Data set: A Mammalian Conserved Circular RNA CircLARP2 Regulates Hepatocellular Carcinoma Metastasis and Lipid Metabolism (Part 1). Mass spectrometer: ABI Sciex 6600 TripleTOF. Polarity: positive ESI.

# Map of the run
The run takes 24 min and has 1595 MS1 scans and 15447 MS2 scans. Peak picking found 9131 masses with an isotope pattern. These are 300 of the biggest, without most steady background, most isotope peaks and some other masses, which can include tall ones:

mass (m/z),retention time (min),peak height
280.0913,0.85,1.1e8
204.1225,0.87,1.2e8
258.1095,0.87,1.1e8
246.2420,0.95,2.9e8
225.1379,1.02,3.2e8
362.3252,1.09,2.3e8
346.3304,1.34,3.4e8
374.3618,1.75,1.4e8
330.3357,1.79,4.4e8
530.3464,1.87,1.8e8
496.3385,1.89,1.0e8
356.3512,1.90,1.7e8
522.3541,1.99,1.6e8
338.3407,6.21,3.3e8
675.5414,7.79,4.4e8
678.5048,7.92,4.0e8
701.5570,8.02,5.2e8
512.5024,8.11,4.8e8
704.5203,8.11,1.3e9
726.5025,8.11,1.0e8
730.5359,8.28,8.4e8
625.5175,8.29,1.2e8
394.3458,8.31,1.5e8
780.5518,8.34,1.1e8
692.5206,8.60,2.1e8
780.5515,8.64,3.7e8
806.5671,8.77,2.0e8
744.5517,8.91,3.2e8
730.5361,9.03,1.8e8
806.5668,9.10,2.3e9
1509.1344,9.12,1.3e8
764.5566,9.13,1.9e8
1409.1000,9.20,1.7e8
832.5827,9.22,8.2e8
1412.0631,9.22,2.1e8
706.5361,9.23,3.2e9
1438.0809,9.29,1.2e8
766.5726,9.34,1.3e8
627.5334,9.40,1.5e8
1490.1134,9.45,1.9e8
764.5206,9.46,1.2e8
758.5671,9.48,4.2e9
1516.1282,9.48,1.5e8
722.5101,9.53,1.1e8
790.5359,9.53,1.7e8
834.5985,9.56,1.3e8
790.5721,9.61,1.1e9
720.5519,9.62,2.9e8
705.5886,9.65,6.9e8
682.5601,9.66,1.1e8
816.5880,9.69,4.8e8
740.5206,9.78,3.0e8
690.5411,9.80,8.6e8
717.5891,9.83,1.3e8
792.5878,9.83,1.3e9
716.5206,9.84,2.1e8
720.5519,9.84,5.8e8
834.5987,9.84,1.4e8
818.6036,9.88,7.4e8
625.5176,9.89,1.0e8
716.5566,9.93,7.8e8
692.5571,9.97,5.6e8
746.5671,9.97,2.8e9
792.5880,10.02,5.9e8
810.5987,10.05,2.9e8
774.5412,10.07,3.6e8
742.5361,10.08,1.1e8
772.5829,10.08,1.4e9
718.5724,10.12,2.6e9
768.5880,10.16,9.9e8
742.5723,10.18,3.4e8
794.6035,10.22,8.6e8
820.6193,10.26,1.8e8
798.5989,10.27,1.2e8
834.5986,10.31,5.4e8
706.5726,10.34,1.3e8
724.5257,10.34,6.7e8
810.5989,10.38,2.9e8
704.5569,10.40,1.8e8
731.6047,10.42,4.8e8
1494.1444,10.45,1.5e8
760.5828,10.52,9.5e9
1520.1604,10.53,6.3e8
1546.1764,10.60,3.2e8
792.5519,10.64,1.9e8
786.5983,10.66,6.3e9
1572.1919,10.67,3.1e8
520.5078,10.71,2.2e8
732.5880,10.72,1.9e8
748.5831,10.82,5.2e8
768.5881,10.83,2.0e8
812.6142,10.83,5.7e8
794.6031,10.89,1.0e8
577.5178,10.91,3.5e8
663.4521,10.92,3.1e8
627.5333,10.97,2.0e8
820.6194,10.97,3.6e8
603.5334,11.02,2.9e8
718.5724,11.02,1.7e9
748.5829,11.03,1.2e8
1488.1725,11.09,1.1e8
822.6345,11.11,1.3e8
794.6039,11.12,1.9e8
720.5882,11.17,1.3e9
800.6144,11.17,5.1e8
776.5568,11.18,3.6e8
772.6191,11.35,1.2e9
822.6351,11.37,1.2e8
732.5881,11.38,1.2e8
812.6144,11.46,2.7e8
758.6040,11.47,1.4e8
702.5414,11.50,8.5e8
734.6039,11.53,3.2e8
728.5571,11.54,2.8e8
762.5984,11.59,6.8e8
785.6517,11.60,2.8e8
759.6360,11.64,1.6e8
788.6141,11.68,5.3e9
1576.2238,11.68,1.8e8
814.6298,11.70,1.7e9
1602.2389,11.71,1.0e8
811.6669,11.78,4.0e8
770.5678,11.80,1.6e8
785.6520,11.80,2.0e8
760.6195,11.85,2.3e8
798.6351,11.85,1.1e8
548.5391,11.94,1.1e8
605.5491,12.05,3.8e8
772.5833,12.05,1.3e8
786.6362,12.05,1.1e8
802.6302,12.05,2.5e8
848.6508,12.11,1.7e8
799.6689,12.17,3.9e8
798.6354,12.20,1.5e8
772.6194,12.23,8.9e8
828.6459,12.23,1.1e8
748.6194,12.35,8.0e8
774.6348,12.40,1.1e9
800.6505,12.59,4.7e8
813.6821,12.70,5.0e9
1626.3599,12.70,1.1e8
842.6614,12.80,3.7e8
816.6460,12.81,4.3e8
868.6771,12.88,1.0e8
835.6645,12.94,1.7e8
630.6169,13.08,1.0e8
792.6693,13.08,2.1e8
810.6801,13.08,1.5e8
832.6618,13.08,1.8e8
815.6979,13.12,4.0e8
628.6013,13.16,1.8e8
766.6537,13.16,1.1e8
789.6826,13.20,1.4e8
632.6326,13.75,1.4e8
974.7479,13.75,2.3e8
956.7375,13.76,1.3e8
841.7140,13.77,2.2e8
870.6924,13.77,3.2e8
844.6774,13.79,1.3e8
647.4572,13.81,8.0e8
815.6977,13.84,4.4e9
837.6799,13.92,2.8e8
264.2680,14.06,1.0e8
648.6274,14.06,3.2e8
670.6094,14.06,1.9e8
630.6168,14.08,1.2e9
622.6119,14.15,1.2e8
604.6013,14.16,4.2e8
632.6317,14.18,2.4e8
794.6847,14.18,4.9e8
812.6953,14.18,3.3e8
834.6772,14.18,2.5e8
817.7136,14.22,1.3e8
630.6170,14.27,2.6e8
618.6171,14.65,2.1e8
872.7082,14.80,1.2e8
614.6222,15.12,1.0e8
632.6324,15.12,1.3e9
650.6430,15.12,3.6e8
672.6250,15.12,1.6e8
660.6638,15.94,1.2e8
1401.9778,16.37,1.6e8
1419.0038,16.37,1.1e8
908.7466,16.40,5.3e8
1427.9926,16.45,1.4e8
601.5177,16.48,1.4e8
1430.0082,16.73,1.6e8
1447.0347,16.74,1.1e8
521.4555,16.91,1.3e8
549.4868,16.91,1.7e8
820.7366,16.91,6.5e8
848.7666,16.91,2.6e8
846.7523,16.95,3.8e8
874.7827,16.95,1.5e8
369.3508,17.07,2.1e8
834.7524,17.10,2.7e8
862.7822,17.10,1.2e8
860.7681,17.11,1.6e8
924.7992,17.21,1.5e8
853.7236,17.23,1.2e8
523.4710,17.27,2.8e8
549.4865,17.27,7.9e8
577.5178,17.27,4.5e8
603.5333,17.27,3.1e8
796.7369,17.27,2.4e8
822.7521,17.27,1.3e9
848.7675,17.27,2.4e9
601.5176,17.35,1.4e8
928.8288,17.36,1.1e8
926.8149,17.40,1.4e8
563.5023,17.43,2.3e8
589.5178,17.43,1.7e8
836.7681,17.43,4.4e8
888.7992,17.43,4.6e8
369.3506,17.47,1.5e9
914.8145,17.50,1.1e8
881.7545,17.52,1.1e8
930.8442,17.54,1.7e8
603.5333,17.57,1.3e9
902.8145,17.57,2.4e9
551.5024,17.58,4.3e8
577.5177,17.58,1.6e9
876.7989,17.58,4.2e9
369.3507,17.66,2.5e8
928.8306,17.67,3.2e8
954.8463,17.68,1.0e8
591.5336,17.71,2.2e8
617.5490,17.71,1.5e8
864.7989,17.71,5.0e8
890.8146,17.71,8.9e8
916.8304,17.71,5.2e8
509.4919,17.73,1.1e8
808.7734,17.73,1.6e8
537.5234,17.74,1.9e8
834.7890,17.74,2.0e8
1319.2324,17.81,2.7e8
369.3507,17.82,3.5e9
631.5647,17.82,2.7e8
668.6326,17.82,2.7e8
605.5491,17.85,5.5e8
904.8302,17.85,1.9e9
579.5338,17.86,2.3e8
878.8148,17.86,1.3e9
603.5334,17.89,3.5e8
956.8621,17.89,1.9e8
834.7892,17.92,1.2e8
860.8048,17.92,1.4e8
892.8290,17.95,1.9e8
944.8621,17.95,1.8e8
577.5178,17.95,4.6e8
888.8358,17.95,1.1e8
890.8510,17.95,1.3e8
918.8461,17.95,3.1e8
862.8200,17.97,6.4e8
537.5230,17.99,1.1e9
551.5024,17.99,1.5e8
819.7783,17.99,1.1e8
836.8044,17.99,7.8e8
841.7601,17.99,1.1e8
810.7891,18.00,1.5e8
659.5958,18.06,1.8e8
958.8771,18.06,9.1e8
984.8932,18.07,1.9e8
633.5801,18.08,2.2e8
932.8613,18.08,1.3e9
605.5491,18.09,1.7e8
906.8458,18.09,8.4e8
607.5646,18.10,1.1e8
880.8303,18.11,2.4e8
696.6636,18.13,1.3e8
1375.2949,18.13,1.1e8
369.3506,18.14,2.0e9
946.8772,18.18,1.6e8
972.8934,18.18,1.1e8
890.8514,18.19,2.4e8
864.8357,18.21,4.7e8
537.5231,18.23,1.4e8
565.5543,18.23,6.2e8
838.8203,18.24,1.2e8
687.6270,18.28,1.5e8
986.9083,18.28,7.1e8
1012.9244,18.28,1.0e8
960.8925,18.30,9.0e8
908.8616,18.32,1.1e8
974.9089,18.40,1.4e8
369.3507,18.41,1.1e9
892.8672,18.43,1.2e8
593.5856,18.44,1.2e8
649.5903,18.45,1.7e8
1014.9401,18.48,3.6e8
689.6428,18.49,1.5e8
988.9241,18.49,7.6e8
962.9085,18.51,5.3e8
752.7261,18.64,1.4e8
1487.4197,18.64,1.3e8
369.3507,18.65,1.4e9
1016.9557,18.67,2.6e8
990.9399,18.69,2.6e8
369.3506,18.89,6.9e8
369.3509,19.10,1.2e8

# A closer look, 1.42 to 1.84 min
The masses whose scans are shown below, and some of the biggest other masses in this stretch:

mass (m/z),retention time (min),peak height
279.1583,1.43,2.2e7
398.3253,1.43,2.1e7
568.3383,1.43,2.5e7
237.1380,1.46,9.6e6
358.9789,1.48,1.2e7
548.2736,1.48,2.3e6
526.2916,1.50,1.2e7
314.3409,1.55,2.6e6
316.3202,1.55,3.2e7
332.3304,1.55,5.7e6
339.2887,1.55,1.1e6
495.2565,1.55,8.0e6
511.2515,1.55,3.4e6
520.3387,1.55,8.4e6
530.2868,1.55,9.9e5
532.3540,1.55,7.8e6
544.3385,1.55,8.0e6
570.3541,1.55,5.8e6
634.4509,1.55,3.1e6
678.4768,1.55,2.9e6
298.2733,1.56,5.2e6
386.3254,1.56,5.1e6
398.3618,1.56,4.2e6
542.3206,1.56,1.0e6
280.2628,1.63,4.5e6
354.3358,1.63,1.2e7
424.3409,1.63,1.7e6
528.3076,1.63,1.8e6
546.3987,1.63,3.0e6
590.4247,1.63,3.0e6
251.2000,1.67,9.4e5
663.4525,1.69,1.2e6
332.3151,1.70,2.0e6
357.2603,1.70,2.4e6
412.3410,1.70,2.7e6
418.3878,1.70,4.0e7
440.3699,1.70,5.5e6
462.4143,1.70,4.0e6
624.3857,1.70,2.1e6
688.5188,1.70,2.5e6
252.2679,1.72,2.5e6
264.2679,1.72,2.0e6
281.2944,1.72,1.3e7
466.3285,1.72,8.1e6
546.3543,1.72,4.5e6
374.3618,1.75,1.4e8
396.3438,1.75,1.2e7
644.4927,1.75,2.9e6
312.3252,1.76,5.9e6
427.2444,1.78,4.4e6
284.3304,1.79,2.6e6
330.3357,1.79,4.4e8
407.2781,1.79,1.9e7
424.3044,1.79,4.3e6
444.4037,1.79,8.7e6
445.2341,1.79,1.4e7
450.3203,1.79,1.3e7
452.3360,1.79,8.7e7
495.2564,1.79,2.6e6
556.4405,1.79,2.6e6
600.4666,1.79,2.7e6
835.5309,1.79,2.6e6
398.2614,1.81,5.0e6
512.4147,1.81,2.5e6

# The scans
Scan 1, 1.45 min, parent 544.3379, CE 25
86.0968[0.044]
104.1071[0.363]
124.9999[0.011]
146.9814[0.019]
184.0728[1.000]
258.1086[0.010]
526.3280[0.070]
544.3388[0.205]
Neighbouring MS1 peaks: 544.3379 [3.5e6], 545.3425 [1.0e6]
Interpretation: Level 3: LPC 20:4 | C28H50NO7P | [M+H]+. The chain is known only by its carbons and double bonds.
Assigned peaks:
- 86.0968 C5H12N+
- 104.1071 C5H14NO+
- 184.0728 C5H15NO4P+
- 526.3280 C28H49NO6P+
- 544.3388 C28H51NO7P+ precursor

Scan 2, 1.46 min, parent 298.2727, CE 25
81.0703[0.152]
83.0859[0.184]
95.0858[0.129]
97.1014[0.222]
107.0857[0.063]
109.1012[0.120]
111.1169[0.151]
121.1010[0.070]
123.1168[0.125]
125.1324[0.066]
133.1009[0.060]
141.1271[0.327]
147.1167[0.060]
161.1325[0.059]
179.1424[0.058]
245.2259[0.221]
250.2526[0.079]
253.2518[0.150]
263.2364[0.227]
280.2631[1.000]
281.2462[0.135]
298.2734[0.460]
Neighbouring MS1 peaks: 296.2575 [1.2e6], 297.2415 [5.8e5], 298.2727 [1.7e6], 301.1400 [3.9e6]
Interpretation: Ion formula C18H36NO2+; adduct and structure open. (p = 1.00).
Assigned peaks:
- 81.0703 C6H9+
- 83.0859 C6H11+
- 95.0858 C7H11+
- 97.1014 C7H13+
- 107.0857 C8H11+
- 109.1012 C8H13+
- 111.1169 C8H15+
- 121.1010 C9H13+
- 123.1168 C9H15+
- 125.1324 C9H17+
- 133.1009 C10H13+
- 141.1271 C9H17O+
- 147.1167 C11H15+
- 161.1325 C12H17+
- 245.2259 C18H29+
- 250.2526 C17H32N+
- 253.2518 C17H33O+
- 263.2364 C18H31O+
- 280.2631 C18H34NO+
- 298.2734 C18H36NO2+ precursor

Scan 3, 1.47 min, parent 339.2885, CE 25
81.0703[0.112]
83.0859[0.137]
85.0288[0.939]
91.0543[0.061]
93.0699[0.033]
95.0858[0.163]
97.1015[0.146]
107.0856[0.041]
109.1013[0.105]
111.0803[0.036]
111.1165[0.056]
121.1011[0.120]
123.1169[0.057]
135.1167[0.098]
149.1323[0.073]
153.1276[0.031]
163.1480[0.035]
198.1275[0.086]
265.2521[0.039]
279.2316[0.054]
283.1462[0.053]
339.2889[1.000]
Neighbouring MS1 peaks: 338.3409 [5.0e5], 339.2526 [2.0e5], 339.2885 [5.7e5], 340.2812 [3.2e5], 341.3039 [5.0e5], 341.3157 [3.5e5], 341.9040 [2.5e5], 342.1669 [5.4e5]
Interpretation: Ion formula C21H39O3+; adduct and structure open. (p = 0.97).
Assigned peaks:
- 81.0703 C6H9+
- 83.0859 C6H11+
- 85.0288 C4H5O2+
- 91.0543 C7H7+
- 95.0858 C7H11+
- 97.1015 C7H13+
- 107.0856 C8H11+
- 109.1013 C8H13+
- 111.1165 C8H15+
- 121.1011 C9H13+
- 123.1169 C9H15+
- 135.1167 C10H15+
- 149.1323 C11H17+
- 265.2521 C18H33O+
- 279.2316 C18H31O2+
- 339.2889 C21H39O3+ precursor

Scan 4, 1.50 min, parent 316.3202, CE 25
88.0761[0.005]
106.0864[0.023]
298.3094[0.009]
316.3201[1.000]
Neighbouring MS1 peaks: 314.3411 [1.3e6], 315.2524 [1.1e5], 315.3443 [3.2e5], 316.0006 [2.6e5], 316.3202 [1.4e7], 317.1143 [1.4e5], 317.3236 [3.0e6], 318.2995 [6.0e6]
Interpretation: Ion formula C19H42NO2+; adduct and structure open. (p = 1.00)

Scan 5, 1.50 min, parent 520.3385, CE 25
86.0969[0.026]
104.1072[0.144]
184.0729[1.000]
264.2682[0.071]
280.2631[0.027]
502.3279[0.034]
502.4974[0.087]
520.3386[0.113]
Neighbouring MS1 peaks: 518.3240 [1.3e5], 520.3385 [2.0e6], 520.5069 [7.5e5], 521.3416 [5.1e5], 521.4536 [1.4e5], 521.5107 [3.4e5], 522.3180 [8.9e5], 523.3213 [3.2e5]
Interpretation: Lipid: LPC 18:2 (C26H50NO7P, [M+H]+).
Assigned peaks:
- 104.1072 C5H14NO+
- 184.0729 C5H15NO4P+
- 264.2682 C18H34N+
- 520.3386 C26H51NO7P+ precursor

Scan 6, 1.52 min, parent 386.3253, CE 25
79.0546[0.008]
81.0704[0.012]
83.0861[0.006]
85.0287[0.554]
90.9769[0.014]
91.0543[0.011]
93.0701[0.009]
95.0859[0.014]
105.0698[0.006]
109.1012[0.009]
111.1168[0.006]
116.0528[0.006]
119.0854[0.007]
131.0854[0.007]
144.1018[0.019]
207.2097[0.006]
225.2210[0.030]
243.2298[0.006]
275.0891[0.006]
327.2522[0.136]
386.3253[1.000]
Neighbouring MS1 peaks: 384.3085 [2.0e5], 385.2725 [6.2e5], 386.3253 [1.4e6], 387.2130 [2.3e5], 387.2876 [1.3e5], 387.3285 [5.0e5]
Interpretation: acylcarnitine; CAR 15:0; C22H43NO4; [M+H]+.
Assigned peaks:
- 85.0287 C4H5O2+
- 225.2210 C15H29O+
- 327.2522 C19H35O4+
- 386.3253 C22H44NO4+ precursor

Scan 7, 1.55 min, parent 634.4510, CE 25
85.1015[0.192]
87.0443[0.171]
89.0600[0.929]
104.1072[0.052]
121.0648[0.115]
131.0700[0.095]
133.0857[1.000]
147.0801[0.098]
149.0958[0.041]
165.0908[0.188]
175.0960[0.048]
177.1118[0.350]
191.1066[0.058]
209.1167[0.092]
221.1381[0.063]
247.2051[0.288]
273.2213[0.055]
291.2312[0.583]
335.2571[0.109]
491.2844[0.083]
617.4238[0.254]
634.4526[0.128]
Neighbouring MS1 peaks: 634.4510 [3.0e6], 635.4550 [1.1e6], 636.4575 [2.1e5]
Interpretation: Ion formula C33H64NO10+; adduct and structure open. (p = 1.00). Likely class: Phenol ethers.
Assigned peaks:
- 85.1015 C6H13+
- 87.0443 C4H7O2+
- 89.0600 C4H9O2+
- 121.0648 C8H9O+
- 131.0700 C6H11O3+
- 133.0857 C6H13O3+
- 147.0801 C10H11O+
- 149.0958 C10H13O+
- 165.0908 C10H13O2+
- 175.0960 C8H15O4+
- 177.1118 C8H17O4+
- 191.1066 C12H15O2+
- 209.1167 C12H17O3+
- 221.1381 C10H21O5+
- 247.2051 C17H27O+
- 273.2213 C19H29O+
- 291.2312 C19H31O2+
- 491.2844 C24H43O10+
- 634.4526 C33H64NO10+ precursor

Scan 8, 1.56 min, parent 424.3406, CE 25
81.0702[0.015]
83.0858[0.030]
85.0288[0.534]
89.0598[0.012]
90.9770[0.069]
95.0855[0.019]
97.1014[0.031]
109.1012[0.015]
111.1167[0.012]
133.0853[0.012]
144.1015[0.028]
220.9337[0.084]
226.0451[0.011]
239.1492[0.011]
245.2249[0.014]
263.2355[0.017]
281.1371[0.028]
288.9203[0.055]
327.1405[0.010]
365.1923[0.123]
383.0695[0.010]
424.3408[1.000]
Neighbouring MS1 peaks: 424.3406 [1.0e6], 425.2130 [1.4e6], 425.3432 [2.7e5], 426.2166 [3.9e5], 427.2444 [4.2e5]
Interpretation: Ion formula C25H46NO4+; adduct and structure open. (p = 0.98). Likely class: Fatty Acyls.
Assigned peaks:
- 83.0858 C6H11+
- 85.0288 C4H5O2+
- 97.1014 C7H13+
- 144.1015 C7H14NO2+
- 424.3408 C25H46NO4+ precursor

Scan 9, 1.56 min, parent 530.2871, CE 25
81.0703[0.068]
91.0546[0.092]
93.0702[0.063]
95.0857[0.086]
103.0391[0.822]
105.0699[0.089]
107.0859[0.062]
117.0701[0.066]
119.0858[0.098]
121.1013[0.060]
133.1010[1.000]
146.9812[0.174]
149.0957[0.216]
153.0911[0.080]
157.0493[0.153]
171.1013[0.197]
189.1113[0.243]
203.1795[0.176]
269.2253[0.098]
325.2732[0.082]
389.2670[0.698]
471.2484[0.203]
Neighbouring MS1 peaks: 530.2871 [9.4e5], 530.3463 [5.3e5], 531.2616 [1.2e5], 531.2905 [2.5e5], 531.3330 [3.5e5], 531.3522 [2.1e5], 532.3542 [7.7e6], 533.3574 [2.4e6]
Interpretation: Ion formula C26H45NO8P+; adduct and structure open. (p = 0.98). Likely class: Glycerophospholipids.
Assigned peaks:
- 81.0703 C6H9+
- 91.0546 C7H7+
- 93.0702 C7H9+
- 95.0857 C7H11+
- 103.0391 C4H7O3+
- 105.0699 C8H9+
- 107.0859 C8H11+
- 117.0701 C9H9+
- 119.0858 C9H11+
- 121.1013 C9H13+
- 133.1010 C10H13+
- 149.0957 C10H13O+
- 153.0911 C9H13O2+
- 157.0493 C7H9O4+
- 171.1013 C9H15O3+
- 189.1113 C9H17O4+
- 203.1795 C15H23+
- 325.2732 C20H37O3+

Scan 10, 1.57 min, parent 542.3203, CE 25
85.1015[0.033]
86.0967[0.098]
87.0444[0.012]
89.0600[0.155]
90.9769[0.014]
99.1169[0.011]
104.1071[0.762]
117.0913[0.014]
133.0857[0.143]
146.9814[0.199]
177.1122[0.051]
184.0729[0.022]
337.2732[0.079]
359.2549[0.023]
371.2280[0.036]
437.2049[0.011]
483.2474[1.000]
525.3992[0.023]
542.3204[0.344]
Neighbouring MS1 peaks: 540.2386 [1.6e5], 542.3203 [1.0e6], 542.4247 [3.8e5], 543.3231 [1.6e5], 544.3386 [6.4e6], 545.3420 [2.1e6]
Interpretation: Appears at about the same time as scan 5, and together they fit one molecule, C26H50NO7P, as [M+H]+ there and [M+Na]+ here. So this ion is probably C26H50NNaO7P+.
Assigned peaks:
- 86.0967 C5H12N+
- 104.1071 C5H14NO+
- 146.9814 C2H5NaO4P+
- 337.2732 C21H37O3+
- 483.2474 C23H41NaO7P+
- 542.3204 C26H50NNaO7P+ precursor

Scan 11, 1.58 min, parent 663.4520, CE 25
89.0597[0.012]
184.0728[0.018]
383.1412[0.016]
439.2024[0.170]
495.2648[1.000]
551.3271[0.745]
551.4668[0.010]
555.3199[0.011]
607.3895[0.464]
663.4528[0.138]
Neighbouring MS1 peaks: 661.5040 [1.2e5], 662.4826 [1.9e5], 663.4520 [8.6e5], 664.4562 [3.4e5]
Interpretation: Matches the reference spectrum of Tris(2,4-di-tert-butylphenyl)phosphate. Formula C42H63O4P, ion [M+H]+, structure CC(C)(C)c1ccc(OP(=O)(Oc2ccc(C(C)(C)C)cc2C(C)(C)C)Oc2ccc(C(C)(C)C)cc2C(C)(C)C)c(C(C)(C)C)c1. Compound class: Organic acids and derivatives / Organic phosphoric acids and derivatives.
Assigned peaks:
- 383.1412 C22H24O4P+
- 439.2024 C26H32O4P+
- 495.2648 C30H40O4P+
- 551.3271 C34H48O4P+
- 607.3895 C38H56O4P+
- 663.4528 C42H64O4P+ precursor

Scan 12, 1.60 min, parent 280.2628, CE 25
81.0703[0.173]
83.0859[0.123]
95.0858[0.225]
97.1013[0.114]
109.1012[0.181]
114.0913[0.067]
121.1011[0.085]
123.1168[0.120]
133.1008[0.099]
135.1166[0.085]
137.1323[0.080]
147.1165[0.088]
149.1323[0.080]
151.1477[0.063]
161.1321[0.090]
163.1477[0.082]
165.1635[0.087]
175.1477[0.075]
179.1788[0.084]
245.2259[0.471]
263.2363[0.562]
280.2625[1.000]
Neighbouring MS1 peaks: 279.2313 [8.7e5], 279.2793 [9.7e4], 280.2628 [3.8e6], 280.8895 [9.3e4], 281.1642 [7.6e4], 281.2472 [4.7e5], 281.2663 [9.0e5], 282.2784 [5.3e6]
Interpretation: Ion formula C18H34NO+; adduct and structure open. (p = 1.00).
Assigned peaks:
- 81.0703 C6H9+
- 83.0859 C6H11+
- 95.0858 C7H11+
- 97.1013 C7H13+
- 109.1012 C8H13+
- 114.0913 C6H12NO+
- 121.1011 C9H13+
- 123.1168 C9H15+
- 133.1008 C10H13+
- 135.1166 C10H15+
- 137.1323 C10H17+
- 147.1165 C11H15+
- 149.1323 C11H17+
- 151.1477 C11H19+
- 163.1477 C12H19+
- 165.1635 C12H21+
- 179.1788 C13H23+
- 245.2259 C18H29+
- 263.2363 C18H31O+
- 280.2625 C18H34NO+ precursor

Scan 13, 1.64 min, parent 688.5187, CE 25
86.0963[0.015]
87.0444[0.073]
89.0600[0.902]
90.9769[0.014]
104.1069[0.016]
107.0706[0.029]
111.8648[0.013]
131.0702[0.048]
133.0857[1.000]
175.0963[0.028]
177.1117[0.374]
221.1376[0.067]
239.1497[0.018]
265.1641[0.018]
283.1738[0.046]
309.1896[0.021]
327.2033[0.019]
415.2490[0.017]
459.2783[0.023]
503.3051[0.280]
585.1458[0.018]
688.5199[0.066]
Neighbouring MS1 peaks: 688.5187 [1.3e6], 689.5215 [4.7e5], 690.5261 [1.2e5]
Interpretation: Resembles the [M+NH4]+ spectrum of Polidocanol (CCCCCCCCCCCCOCCOCCOCCOCCOCCOCCOCCOCCOCCO, m/z 600.4681); the precursor differs by +C4H8O2. So [M+NH4]+ of C34H70O12. The scaffold is a hypothesis.
Assigned peaks:
- 87.0444 C4H7O2+
- 89.0600 C4H9O2+
- 107.0706 C4H11O3+
- 131.0702 C6H11O3+
- 133.0857 C6H13O3+
- 175.0963 C8H15O4+
- 177.1117 C8H17O4+
- 221.1376 C10H21O5+
- 239.1497 C10H23O6+
- 265.1641 C12H25O6+
- 503.3051 C22H47O12+
- 688.5199 C34H74NO12+ precursor

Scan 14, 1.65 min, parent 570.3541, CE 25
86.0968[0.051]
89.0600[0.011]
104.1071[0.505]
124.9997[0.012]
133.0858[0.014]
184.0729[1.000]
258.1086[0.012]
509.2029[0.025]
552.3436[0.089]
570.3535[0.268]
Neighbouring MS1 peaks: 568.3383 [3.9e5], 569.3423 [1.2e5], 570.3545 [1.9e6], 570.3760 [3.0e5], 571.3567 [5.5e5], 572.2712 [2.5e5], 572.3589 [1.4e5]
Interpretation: lysophosphatidylcholine; LPC 22:5; C30H52NO7P; [M+H]+.
Assigned peaks:
- 86.0968 C5H12N+
- 104.1071 C5H14NO+
- 184.0729 C5H15NO4P+
- 552.3436 C30H51NO6P+
- 570.3535 C30H53NO7P+ precursor

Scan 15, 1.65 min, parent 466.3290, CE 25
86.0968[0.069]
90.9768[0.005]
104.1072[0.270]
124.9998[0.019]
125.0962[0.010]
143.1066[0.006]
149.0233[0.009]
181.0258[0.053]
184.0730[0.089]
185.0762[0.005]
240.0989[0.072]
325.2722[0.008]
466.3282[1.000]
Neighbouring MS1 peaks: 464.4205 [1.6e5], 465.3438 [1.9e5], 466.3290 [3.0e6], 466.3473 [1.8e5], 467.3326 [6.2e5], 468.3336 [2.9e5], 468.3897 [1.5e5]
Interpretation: C23H49NO6P+; most likely C23H48NO6P as [M+H]+. No structure assigned. (p = 0.96). Likely class: Glycerophospholipids.
Assigned peaks:
- 86.0968 C5H12N+
- 104.1072 C5H14NO+
- 124.9998 C2H6O4P+
- 181.0258 C5H10O5P+
- 184.0730 C5H15NO4P+
- 240.0989 C8H19NO5P+
- 466.3282 C23H49NO6P+ precursor

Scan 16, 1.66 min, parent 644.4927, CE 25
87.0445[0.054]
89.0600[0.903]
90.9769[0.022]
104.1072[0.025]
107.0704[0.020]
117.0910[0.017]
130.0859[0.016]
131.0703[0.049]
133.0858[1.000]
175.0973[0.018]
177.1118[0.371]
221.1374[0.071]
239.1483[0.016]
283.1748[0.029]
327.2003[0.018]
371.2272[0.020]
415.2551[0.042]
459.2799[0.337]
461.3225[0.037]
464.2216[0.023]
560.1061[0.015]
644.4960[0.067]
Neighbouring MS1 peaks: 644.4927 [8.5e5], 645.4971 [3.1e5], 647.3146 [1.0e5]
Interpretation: C32H70NO11+; most likely C32H66O11 as [M+NH4]+. No structure assigned. (p = 0.90). Likely class: Organooxygen compounds.
Assigned peaks:
- 87.0445 C4H7O2+
- 89.0600 C4H9O2+
- 131.0703 C6H11O3+
- 133.0858 C6H13O3+
- 177.1118 C8H17O4+
- 415.2551 C18H39O10+
- 459.2799 C20H43O11+
- 644.4960 C32H70NO11+ precursor
Structure candidates for C32H66O11 [M+NH4]+, most likely first:
- CCCCCCCCCCCCOCCOCCOCCOCCOCCOCCOCCOCCOCCOCCO 37%
- CC(C)CC(C)CC(CC(C)C)OCCOCCOCCOCCOCCOCCOCCOCCOCCOCCO 6%
- CCCCCCCCCCC(C)OCCOCCOCCOCCOCCOCCOCCOCCOCCOCCO (in silico) 4%
- not listed 53%

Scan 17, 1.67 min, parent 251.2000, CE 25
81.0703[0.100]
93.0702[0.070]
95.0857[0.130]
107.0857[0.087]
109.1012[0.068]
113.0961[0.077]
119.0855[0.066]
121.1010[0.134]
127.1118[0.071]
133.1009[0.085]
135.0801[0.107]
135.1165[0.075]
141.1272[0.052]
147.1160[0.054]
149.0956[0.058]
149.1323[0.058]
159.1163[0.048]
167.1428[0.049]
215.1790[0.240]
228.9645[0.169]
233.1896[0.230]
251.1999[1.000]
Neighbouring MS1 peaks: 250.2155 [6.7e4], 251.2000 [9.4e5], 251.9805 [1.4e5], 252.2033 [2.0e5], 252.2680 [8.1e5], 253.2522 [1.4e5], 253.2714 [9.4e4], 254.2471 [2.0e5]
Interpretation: Ion formula C16H27O2+; adduct and structure open. (p = 1.00).
Assigned peaks:
- 81.0703 C6H9+
- 93.0702 C7H9+
- 95.0857 C7H11+
- 107.0857 C8H11+
- 109.1012 C8H13+
- 113.0961 C7H13O+
- 119.0855 C9H11+
- 121.1010 C9H13+
- 127.1118 C8H15O+
- 133.1009 C10H13+
- 135.0801 C9H11O+
- 135.1165 C10H15+
- 141.1272 C9H17O+
- 147.1160 C11H15+
- 149.0956 C10H13O+
- 149.1323 C11H17+
- 167.1428 C11H19O+
- 215.1790 C16H23+
- 233.1896 C16H25O+
- 251.1999 C16H27O2+ precursor

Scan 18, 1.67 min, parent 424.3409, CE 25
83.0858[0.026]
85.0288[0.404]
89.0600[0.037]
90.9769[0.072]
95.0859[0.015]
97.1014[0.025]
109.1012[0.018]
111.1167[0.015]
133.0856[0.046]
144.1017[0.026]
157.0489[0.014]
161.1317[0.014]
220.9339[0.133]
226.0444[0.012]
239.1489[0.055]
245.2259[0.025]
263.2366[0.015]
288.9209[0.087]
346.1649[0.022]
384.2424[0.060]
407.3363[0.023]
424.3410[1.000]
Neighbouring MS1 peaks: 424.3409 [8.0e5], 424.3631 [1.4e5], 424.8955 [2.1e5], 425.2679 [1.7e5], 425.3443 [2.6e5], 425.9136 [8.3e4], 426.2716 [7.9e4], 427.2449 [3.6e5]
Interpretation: CAR 18:2, C25H45NO4, [M+H]+; acylcarnitine by its class-specific fragments.
Assigned peaks:
- 83.0858 C6H11+
- 85.0288 C4H5O2+
- 97.1014 C7H13+
- 109.1012 C8H13+
- 144.1017 C7H14NO2+
- 245.2259 C18H29+
- 424.3410 C25H46NO4+ precursor

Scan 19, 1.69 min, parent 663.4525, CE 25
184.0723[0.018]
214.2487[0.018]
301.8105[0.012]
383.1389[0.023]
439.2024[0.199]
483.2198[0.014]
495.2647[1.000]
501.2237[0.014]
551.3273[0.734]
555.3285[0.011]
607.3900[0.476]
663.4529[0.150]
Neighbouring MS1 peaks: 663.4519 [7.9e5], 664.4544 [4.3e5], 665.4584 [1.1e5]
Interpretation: [M+H]+ of Tris(2,4-di-tert-butylphenyl)phosphate (C42H63O4P); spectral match. CC(C)(C)c1ccc(OP(=O)(Oc2ccc(C(C)(C)C)cc2C(C)(C)C)Oc2ccc(C(C)(C)C)cc2C(C)(C)C)c(C(C)(C)C)c1 No standard was run, so an isomer is possible. (Organic acids and derivatives / Organic phosphoric acids and derivatives).
Assigned peaks:
- 439.2024 C26H32O4P+
- 495.2647 C30H40O4P+
- 551.3273 C34H48O4P+
- 607.3900 C38H56O4P+
- 663.4529 C42H64O4P+ precursor

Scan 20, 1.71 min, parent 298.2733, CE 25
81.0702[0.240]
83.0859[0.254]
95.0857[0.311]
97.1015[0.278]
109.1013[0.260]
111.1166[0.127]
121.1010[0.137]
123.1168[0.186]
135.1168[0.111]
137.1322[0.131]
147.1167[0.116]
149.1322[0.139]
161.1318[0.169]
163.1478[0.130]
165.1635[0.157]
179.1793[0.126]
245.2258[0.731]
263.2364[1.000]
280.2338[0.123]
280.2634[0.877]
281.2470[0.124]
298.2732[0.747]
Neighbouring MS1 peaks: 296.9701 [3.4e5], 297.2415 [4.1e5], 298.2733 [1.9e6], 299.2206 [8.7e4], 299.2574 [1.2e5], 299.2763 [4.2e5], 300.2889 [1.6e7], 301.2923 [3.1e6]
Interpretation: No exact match. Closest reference: FA 18:2 ([M+H]+ 281.2475), shifted by +17.0265 (+H3N). That gives C18H36NO2+. The link is tentative.
Assigned peaks:
- 81.0702 C6H9+
- 83.0859 C6H11+
- 95.0857 C7H11+
- 97.1015 C7H13+
- 109.1013 C8H13+
- 111.1166 C8H15+
- 121.1010 C9H13+
- 123.1168 C9H15+
- 135.1168 C10H15+
- 137.1322 C10H17+
- 147.1167 C11H15+
- 149.1322 C11H17+
- 161.1318 C12H17+
- 163.1478 C12H19+
- 165.1635 C12H21+
- 179.1793 C13H23+
- 245.2258 C18H29+
- 263.2364 C18H31O+
- 280.2634 C18H34NO+
- 281.2470 C18H33O2+
- 298.2732 C18H36NO2+ precursor

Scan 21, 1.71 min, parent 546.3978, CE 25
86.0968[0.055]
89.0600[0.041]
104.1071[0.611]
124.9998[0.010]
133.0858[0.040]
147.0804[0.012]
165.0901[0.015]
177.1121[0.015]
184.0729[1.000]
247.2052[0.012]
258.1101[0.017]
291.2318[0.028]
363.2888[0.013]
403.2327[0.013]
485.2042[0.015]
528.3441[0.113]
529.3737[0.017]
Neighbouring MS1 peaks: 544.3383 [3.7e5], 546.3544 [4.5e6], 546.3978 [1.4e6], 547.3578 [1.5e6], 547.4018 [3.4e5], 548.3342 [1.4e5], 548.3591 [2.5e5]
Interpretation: Fragments with one fitting formula: 104.1071 C5H14NO+, 86.0968 C5H12N+. Possible markers: 104.1071 (choline). The spectrum may be mixed.

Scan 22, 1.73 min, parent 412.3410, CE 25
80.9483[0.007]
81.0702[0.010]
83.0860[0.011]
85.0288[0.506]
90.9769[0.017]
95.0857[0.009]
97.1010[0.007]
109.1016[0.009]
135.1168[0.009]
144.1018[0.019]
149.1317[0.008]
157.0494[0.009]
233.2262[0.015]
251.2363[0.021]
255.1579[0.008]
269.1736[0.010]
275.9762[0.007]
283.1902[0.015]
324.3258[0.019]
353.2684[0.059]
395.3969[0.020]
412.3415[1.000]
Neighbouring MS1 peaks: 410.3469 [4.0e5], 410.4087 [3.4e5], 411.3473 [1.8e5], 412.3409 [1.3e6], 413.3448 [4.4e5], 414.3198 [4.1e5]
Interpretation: [M+H]+ of CAR 17:1, C24H45NO4 (rule-based lipid annotation).
Assigned peaks:
- 85.0288 C4H5O2+
- 251.2363 C17H31O+
- 353.2684 C21H37O4+
- 412.3415 C24H46NO4+ precursor

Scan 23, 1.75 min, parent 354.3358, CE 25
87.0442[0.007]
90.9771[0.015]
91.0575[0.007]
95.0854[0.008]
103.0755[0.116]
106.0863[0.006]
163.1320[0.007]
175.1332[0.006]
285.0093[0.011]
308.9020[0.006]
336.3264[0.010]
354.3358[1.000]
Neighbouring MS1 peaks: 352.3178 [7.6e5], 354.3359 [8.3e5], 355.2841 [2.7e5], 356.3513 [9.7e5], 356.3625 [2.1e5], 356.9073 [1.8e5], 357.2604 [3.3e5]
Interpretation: Ion formula probably C22H44NO2+. (p = 0.66).
Assigned peaks:
- 87.0442 C4H7O2+
- 95.0854 C7H11+
- 103.0755 C5H11O2+
- 106.0863 C4H12NO2+
- 336.3264 C22H42NO+
- 354.3358 C22H44NO2+ precursor

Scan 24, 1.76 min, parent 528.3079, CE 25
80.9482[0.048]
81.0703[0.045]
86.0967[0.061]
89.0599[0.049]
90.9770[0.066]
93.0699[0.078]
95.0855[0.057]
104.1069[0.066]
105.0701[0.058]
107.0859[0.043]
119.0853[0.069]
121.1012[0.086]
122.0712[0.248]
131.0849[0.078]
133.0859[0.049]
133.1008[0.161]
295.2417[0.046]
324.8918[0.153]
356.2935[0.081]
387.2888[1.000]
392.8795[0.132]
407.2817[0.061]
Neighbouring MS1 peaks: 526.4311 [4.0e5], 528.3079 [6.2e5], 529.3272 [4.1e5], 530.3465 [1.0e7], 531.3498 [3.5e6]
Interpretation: [M+H]+ of LPE 22:5, C27H46NO7P (rule-based lipid annotation).
Assigned peaks:
- 81.0703 C6H9+
- 93.0699 C7H9+
- 95.0855 C7H11+
- 105.0701 C8H9+
- 107.0859 C8H11+
- 119.0853 C9H11+
- 121.1012 C9H13+
- 131.0849 C10H11+
- 133.1008 C10H13+
- 295.2417 C22H31+
- 387.2888 C25H39O3+

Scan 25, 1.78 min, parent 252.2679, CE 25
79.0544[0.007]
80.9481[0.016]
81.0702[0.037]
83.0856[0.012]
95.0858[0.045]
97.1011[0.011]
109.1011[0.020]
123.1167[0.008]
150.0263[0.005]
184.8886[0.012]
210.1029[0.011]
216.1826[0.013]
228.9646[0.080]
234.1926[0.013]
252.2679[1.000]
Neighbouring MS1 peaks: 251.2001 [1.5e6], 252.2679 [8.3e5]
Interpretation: Ion formula C17H34N+; adduct and structure open.

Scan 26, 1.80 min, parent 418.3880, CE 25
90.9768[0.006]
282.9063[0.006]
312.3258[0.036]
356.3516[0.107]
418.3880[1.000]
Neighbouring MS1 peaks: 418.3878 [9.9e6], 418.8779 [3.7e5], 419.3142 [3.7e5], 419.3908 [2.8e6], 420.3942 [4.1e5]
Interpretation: [M+H]+ of C24H51NO4; a weak lead is CCCCCCCCCCCCCCCCN(CCOCCO)CCOCCO or something close to it. This scan alone may not settle the call. (p = 0.61).
Assigned peaks:
- 312.3258 C20H42NO+
- 356.3516 C22H46NO2+
- 418.3880 C24H52NO4+ precursor

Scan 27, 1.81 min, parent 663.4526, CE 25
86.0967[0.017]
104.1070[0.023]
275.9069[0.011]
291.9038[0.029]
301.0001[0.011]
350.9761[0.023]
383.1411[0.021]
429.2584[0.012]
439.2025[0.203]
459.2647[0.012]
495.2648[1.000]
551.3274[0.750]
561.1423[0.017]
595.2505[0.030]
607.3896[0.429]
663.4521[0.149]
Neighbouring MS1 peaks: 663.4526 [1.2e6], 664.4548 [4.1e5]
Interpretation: Tris(2,4-di-tert-butylphenyl)phosphate, C42H63O4P, [M+H]+, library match (level 2). SMILES CC(C)(C)c1ccc(OP(=O)(Oc2ccc(C(C)(C)C)cc2C(C)(C)C)Oc2ccc(C(C)(C)C)cc2C(C)(C)C)c(C(C)(C)C)c1. Class: Organic phosphoric acids and derivatives.
Assigned peaks:
- 383.1411 C22H24O4P+
- 439.2025 C26H32O4P+
- 495.2648 C30H40O4P+
- 551.3274 C34H48O4P+
- 607.3896 C38H56O4P+
- 663.4521 C42H64O4P+ precursor

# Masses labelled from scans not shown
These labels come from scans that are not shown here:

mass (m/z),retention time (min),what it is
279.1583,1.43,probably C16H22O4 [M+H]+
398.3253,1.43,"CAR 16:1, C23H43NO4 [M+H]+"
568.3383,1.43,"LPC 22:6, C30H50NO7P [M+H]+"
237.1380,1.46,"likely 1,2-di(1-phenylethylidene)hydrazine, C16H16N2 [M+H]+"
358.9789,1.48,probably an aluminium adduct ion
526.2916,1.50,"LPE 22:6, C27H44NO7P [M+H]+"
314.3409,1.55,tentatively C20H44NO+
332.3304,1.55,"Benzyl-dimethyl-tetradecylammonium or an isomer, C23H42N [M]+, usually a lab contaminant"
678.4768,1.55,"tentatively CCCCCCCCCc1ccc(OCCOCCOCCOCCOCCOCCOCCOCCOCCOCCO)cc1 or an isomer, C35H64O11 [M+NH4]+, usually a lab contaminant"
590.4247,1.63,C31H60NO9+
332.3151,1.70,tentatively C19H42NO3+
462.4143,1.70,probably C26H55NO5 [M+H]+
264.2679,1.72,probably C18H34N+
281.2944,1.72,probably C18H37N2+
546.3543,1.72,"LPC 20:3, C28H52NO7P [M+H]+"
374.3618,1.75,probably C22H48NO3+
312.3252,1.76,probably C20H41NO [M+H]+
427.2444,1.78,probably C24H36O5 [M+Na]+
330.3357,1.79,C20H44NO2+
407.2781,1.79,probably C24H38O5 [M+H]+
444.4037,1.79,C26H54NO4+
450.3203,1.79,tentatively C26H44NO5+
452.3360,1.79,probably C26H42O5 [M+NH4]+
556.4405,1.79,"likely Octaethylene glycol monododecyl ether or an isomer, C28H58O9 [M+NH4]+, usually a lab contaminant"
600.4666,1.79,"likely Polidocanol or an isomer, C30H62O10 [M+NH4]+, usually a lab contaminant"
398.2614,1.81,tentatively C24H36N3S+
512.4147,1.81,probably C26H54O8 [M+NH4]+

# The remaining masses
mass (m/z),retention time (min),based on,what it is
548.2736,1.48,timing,probably [M+Na]+ of the molecule that gives 526.2916 (LPE 22:6)
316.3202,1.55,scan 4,C19H42NO2+
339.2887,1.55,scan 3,C21H39O3+
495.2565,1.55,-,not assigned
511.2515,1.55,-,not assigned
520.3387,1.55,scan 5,"LPC 18:2, C26H50NO7P [M+H]+"
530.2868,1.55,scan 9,C26H45NO8P+
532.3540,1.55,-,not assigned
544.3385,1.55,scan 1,"LPC 20:4, C28H50NO7P [M+H]+"
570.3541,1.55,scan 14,"LPC 22:5, C30H52NO7P [M+H]+"
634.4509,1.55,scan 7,C33H64NO10+
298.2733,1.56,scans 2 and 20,C18H36NO2+
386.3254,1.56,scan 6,"CAR 15:0, C22H43NO4 [M+H]+"
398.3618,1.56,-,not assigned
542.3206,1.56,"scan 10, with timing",probably [M+Na]+ of the molecule that gives 520.3387 (LPC 18:2)
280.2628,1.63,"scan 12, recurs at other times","C18H34NO+ (perhaps background, or a peak's tail)"
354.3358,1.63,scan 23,tentatively C22H44NO2+
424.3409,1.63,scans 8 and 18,"CAR 18:2, C25H45NO4 [M+H]+"
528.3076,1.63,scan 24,"LPE 22:5, C27H46NO7P [M+H]+"
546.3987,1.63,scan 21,not assigned
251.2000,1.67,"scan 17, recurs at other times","C16H27O2+ (perhaps background, or a peak's tail)"
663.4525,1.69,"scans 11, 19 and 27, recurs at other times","putatively Tris(2,4-di-tert-butylphenyl)phosphate, C42H63O4P [M+H]+, usually a lab contaminant (perhaps background, or a peak's tail)"
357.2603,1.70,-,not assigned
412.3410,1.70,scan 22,"CAR 17:1, C24H45NO4 [M+H]+"
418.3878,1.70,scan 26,"tentatively CCCCCCCCCCCCCCCCN(CCOCCO)CCOCCO or an isomer, C24H51NO4 [M+H]+, usually a lab contaminant"
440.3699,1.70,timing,"probably [M+Na]+ of the molecule that gives 418.3878 (tentatively CCCCCCCCCCCCCCCCN(CCOCCO)CCOCCO or an isomer), usually a lab contaminant"
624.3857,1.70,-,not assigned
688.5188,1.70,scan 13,probably C34H70O12 [M+NH4]+
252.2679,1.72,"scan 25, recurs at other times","probably C17H34N+ (perhaps background, or a peak's tail)"
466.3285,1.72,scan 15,probably C23H48NO6P [M+H]+
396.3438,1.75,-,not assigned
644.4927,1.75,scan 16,probably C32H66O11 [M+NH4]+
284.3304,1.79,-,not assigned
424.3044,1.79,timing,probably [M+NH4]+ of the molecule that gives 407.2781 (C24H38O5)
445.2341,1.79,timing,probably [M+K]+ of the molecule that gives 407.2781 (C24H38O5)
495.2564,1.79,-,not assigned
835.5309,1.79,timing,probably [2M+Na]+ of the molecule that gives 407.2781 (C24H38O5)

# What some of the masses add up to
- At 1.50 min, 2 masses probably come from one molecule, LPE 22:6 (C27H44NO7P): 526.2916 [M+H]+ and 548.2736 [M+Na]+.
- At 1.55 min, 2 masses probably come from one molecule, LPC 18:2 (C26H50NO7P): 520.3387 [M+H]+ and 542.3206 [M+Na]+.
- At 1.70 min, 2 masses probably come from one molecule, tentatively CCCCCCCCCCCCCCCCN(CCOCCO)CCOCCO or an isomer (C24H51NO4), usually a lab contaminant: 418.3878 [M+H]+ and 440.3699 [M+Na]+.
- At 1.79 min, 4 masses probably come from one molecule, C24H38O5: 407.2781 [M+H]+, 424.3044 [M+NH4]+, 445.2341 [M+K]+ and 835.5309 [2M+Na]+.